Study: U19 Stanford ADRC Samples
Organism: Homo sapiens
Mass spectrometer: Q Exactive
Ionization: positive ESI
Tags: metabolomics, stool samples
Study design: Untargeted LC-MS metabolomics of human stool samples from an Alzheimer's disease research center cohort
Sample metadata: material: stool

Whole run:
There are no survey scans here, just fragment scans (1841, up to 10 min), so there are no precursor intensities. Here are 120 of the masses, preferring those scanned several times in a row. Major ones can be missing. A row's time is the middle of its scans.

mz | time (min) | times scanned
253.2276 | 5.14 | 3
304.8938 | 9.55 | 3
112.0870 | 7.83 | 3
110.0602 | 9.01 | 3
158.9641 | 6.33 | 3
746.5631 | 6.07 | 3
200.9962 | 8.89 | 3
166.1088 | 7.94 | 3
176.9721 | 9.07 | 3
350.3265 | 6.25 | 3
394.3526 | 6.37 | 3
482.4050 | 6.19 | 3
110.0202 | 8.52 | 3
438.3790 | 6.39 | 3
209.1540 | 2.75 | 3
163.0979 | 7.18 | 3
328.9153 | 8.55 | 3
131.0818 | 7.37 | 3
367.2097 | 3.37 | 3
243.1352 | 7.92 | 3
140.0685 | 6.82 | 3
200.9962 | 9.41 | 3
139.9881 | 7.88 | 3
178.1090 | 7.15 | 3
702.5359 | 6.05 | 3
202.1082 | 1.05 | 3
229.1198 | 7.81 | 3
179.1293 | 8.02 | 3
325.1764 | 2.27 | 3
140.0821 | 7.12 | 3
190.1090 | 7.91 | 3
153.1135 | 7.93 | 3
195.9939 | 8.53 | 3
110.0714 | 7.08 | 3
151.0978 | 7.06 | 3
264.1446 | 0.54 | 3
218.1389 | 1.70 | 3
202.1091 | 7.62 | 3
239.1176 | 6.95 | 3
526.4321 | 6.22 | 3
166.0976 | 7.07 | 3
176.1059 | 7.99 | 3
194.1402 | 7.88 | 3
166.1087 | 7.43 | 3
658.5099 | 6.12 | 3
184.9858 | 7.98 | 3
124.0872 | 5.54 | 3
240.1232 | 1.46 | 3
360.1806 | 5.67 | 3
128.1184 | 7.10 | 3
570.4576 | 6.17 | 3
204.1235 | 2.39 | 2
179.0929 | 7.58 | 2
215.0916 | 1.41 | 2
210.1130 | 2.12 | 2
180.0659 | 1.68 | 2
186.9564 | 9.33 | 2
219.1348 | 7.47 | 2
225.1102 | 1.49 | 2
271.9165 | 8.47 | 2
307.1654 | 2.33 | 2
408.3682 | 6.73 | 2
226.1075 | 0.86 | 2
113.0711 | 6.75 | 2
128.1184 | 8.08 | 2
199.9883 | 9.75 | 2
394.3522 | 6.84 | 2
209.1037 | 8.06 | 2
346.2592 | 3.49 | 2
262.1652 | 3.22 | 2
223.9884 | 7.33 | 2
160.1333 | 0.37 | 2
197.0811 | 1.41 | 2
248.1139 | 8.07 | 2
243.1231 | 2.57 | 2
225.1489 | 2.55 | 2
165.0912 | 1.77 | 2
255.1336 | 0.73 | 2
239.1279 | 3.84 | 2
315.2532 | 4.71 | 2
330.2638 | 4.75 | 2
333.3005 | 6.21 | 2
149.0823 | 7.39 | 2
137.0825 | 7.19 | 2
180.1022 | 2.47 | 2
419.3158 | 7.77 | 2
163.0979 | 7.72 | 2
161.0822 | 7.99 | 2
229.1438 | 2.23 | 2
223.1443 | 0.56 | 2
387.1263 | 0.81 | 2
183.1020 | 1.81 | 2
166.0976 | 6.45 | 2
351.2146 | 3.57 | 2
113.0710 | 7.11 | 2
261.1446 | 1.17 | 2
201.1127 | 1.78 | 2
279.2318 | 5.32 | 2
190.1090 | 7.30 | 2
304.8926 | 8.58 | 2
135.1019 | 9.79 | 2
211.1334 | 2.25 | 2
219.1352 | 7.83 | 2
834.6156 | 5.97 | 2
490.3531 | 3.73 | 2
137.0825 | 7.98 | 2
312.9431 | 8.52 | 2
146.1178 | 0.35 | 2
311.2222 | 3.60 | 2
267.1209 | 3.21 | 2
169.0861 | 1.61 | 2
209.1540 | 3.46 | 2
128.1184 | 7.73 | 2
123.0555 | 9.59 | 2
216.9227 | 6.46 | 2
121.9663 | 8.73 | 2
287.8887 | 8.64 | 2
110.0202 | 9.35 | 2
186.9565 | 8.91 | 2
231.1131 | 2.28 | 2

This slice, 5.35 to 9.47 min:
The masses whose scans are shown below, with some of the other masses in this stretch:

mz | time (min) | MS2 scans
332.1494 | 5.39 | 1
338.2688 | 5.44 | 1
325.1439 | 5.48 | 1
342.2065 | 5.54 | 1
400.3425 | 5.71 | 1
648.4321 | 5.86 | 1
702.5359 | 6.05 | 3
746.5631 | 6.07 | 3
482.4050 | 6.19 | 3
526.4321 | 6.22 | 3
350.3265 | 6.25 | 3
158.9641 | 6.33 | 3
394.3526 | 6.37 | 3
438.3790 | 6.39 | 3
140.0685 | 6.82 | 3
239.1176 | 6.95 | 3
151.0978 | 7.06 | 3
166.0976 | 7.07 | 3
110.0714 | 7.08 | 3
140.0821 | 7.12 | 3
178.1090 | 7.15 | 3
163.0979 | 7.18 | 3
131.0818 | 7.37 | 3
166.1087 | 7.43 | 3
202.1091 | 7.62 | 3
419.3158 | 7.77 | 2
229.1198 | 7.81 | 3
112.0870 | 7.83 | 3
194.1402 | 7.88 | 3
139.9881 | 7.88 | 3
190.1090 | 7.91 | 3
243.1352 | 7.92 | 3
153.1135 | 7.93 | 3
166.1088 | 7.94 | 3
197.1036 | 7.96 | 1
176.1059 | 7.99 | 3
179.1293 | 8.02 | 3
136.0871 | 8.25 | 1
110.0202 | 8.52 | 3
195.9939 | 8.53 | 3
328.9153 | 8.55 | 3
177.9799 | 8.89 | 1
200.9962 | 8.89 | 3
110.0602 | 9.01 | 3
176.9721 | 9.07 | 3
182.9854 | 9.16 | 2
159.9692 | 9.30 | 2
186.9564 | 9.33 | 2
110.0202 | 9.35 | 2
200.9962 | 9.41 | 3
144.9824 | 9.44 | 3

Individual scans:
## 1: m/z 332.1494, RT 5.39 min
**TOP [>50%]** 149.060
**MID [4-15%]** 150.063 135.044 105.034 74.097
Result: The ion is C18H22NO5+. Confidence 0.98. Likely class: Benzene and substituted derivatives.
Peaks: m/z 149.060 C9H9O2+ | m/z 135.044 C8H7O2+ | m/z 105.034 C7H5O+

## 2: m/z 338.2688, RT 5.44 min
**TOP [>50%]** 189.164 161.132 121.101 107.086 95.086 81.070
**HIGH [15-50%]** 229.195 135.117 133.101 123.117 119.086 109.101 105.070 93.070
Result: The ion is C20H36NO3+. Confidence 1.00.
Peaks: m/z 229.195 C17H25+ | m/z 189.164 C14H21+ | m/z 161.132 C12H17+ | m/z 135.117 C10H15+ | m/z 133.101 C10H13+ | m/z 123.117 C9H15+ | m/z 121.101 C9H13+ | m/z 119.086 C9H11+ | m/z 109.101 C8H13+ | m/z 107.086 C8H11+ | m/z 105.070 C8H9+ | m/z 95.086 C7H11+ | m/z 93.070 C7H9+ | m/z 81.070 C6H9+

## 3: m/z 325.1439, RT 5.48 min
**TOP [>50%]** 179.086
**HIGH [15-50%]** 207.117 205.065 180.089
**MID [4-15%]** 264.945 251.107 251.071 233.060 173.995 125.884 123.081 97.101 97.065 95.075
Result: The ion is C20H21O4+. Confidence 1.00.
Peaks: m/z 251.107 C17H15O2+ loss of C3H6O2 | m/z 251.071 C16H11O3+ loss of C4H10O | m/z 207.117 C16H15+ | m/z 205.065 C15H9O+ | m/z 179.086 C14H11+ | m/z 123.081 C8H11O+ | m/z 97.101 C7H13+ | m/z 97.065 C6H9O+

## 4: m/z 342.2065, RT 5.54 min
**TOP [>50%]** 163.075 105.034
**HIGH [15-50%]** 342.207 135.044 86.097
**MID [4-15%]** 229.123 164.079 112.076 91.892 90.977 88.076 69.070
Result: The ion is C21H28NO3+. Confidence 1.00. Likely class: Benzodioxoles.
Peaks: m/z 342.207 precursor | m/z 229.123 C15H17O2+ | m/z 163.075 C10H11O2+ | m/z 135.044 C8H7O2+ | m/z 112.076 C6H10NO+ | m/z 105.034 C7H5O+ | m/z 88.076 C4H10NO+ | m/z 86.097 C5H12N+ | m/z 69.070 C5H9+

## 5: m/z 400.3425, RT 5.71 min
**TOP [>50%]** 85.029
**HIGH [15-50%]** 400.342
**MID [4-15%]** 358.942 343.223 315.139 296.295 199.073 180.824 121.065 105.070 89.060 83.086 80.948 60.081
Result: The ion is C23H46NO4+. Confidence 1.00. Likely class: Fatty Acyls.
Peaks: m/z 400.342 precursor | m/z 296.295 C19H38NO+ | m/z 121.065 C8H9O+ | m/z 105.070 C8H9+ | m/z 85.029 C4H5O2+ | m/z 83.086 C6H11+ | m/z 60.081 C3H10N+

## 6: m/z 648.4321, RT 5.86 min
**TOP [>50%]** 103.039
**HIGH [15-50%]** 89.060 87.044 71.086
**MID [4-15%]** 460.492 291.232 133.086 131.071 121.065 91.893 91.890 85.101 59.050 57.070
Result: Ion C33H62NO11+, likely [M+NH4]+ of C33H58O11; structure open. Confidence 0.93.
Candidates for C33H58O11 [M+NH4]+, with the chance of each: CCCCCCCCCc1ccc(OCCOCCOCCOCCOCCOCCOCCOCCOCC(=O)O)cc1 (in silico) (0.11) | CCC(C)CCC(CC)c1ccc(OCCOCCOCCOCCOCCOCCOCCOCCOCC(=O)O)cc1 (0.05) | not listed (0.84)
Peaks: m/z 291.232 C19H31O2+ | m/z 133.086 C6H13O3+ | m/z 131.071 C6H11O3+ | m/z 121.065 C8H9O+ | m/z 103.039 C4H7O3+ | m/z 89.060 C4H9O2+ | m/z 87.044 C4H7O2+ | m/z 85.101 C6H13+ | m/z 71.086 C5H11+ | m/z 59.050 C3H7O+ | m/z 57.070 C4H9+

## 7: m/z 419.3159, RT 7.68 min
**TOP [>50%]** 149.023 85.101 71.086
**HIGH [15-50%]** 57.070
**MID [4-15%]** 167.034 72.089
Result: Level 4: C26H43O4+.
Peaks: m/z 167.034 C8H7O4+ | m/z 149.023 C8H5O3+ | m/z 85.101 C6H13+ | m/z 71.086 C5H11+ | m/z 57.070 C4H9+

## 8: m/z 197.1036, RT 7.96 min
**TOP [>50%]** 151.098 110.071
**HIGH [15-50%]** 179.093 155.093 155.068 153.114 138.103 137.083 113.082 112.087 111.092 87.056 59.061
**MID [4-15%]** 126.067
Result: Tentative composition C8H13N4O2+. Confidence 0.78.
Peaks: m/z 179.093 C8H11N4O+ loss of H2O | m/z 155.093 C6H11N4O+ loss of C2H2O | m/z 153.114 C7H13N4+ loss of CO2 | m/z 151.098 C7H11N4+ loss of CH2O2 | m/z 138.103 C7H12N3+ loss of CHNO2 | m/z 137.083 C6H9N4+ loss of C2H4O2 | m/z 126.067 C5H8N3O+ loss of C3H5NO | m/z 113.082 C4H9N4+ loss of C4H4O2 | m/z 112.087 C5H10N3+ loss of C3H3NO2 | m/z 111.092 C6H11N2+ loss of C2H2N2O2 | m/z 110.071 C5H8N3+ loss of C3H5NO2 | m/z 87.056 C3H7N2O+ | m/z 59.061 C2H7N2+

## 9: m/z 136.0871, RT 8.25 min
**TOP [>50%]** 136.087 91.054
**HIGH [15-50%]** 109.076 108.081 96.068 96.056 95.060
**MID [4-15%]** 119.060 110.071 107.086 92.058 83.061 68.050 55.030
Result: The ion is C7H10N3+. Confidence 1.00.
Peaks: m/z 136.087 precursor | m/z 119.060 C7H7N2+ loss of NH3 | m/z 110.071 C5H8N3+ loss of C2H2 | m/z 109.076 C6H9N2+ loss of HCN | m/z 96.056 C4H6N3+ loss of C3H4 | m/z 95.060 C5H7N2+ loss of C2H3N | m/z 83.061 C4H7N2+ loss of C3H3N | m/z 68.050 C4H6N+ loss of C3H4N2 | m/z 55.030 C2H3N2+ loss of C5H7N

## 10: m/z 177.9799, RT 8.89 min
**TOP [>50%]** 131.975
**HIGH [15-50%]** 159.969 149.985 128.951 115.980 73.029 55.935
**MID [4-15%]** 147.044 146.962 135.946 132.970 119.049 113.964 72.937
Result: Likely inorganic or metal-containing ion. Confidence 0.80.

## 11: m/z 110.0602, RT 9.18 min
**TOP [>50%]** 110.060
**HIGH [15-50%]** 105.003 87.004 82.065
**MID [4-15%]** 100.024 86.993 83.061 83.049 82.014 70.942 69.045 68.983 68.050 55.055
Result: Tentative composition C6H8NO+. This scan alone may not settle the call.

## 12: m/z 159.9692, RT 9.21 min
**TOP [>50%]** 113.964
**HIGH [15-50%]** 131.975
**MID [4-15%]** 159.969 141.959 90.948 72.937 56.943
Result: Likely inorganic or metal-containing ion. Confidence 0.80.

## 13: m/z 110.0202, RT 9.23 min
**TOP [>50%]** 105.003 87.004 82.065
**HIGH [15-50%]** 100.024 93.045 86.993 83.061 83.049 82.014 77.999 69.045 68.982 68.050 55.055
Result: Likely inorganic or metal-containing ion. This scan alone may not settle the call. Confidence 0.89.

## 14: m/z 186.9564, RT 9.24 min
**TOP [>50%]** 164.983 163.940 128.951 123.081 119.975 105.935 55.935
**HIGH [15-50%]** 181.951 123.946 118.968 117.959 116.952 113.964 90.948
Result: Likely inorganic or metal-containing ion. Confidence 0.80.

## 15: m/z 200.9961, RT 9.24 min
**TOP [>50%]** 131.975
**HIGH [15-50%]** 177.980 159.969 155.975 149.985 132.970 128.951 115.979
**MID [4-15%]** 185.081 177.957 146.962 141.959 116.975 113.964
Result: Likely inorganic or metal-containing ion. Confidence 0.80.

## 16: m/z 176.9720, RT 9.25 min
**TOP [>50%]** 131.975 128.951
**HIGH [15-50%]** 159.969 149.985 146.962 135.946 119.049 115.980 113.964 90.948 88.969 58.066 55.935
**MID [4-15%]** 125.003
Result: Likely inorganic or metal-containing ion. Confidence 0.80.

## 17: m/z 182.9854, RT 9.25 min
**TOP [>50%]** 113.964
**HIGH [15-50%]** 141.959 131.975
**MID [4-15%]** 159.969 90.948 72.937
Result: Likely inorganic or metal-containing ion. Confidence 0.80.

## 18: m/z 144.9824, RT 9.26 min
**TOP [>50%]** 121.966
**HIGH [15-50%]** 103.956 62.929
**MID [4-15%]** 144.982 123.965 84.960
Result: Likely inorganic or metal-containing ion. Confidence 0.80.

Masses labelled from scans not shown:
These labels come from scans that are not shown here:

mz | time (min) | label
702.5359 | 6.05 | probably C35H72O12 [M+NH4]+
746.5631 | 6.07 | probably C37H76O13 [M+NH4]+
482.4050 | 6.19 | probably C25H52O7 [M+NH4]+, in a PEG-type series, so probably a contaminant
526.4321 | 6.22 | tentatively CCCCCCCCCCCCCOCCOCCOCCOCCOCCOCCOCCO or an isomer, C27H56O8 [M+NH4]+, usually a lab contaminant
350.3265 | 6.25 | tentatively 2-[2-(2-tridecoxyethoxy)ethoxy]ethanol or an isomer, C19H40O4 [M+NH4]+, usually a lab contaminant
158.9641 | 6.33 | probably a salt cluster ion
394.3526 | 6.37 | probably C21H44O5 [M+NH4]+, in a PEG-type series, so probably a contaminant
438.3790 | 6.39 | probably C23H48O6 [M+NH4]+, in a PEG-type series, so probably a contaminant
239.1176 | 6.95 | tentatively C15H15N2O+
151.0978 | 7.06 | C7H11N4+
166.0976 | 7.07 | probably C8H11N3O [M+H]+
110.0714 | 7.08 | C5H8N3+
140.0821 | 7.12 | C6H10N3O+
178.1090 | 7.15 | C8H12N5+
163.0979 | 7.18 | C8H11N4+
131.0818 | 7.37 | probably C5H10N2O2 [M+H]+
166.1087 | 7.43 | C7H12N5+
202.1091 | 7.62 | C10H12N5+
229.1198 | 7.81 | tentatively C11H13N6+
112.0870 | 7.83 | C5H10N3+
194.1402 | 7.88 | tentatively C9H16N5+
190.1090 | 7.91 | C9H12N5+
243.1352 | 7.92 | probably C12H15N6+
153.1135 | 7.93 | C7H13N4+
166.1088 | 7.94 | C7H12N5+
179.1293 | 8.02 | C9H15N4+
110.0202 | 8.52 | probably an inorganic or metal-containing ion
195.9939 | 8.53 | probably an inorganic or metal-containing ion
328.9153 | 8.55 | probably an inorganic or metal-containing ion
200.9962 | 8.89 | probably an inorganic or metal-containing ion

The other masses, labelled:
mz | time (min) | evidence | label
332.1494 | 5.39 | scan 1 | C18H22NO5+
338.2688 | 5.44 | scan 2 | C20H36NO3+
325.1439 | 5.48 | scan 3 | C20H21O4+
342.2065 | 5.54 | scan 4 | C21H28NO3+
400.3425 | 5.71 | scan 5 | C23H46NO4+
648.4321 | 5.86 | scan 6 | probably C33H58O11 [M+NH4]+
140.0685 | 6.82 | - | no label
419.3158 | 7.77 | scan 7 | C26H43O4+
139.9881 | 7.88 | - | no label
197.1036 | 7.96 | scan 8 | tentatively C8H13N4O2+
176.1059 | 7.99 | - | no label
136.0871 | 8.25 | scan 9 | C7H10N3+
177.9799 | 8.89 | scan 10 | probably an inorganic or metal-containing ion
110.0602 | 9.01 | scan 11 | tentatively C6H8NO+
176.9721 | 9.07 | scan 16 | probably an inorganic or metal-containing ion
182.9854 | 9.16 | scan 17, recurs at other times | probably an inorganic or metal-containing ion (perhaps background, or a peak's tail)
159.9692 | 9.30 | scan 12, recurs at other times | probably an inorganic or metal-containing ion (perhaps background, or a peak's tail)
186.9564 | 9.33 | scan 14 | probably an inorganic or metal-containing ion
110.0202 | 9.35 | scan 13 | probably an inorganic or metal-containing ion
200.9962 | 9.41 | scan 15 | probably an inorganic or metal-containing ion
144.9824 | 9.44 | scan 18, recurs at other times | probably an inorganic or metal-containing ion (perhaps background, or a peak's tail)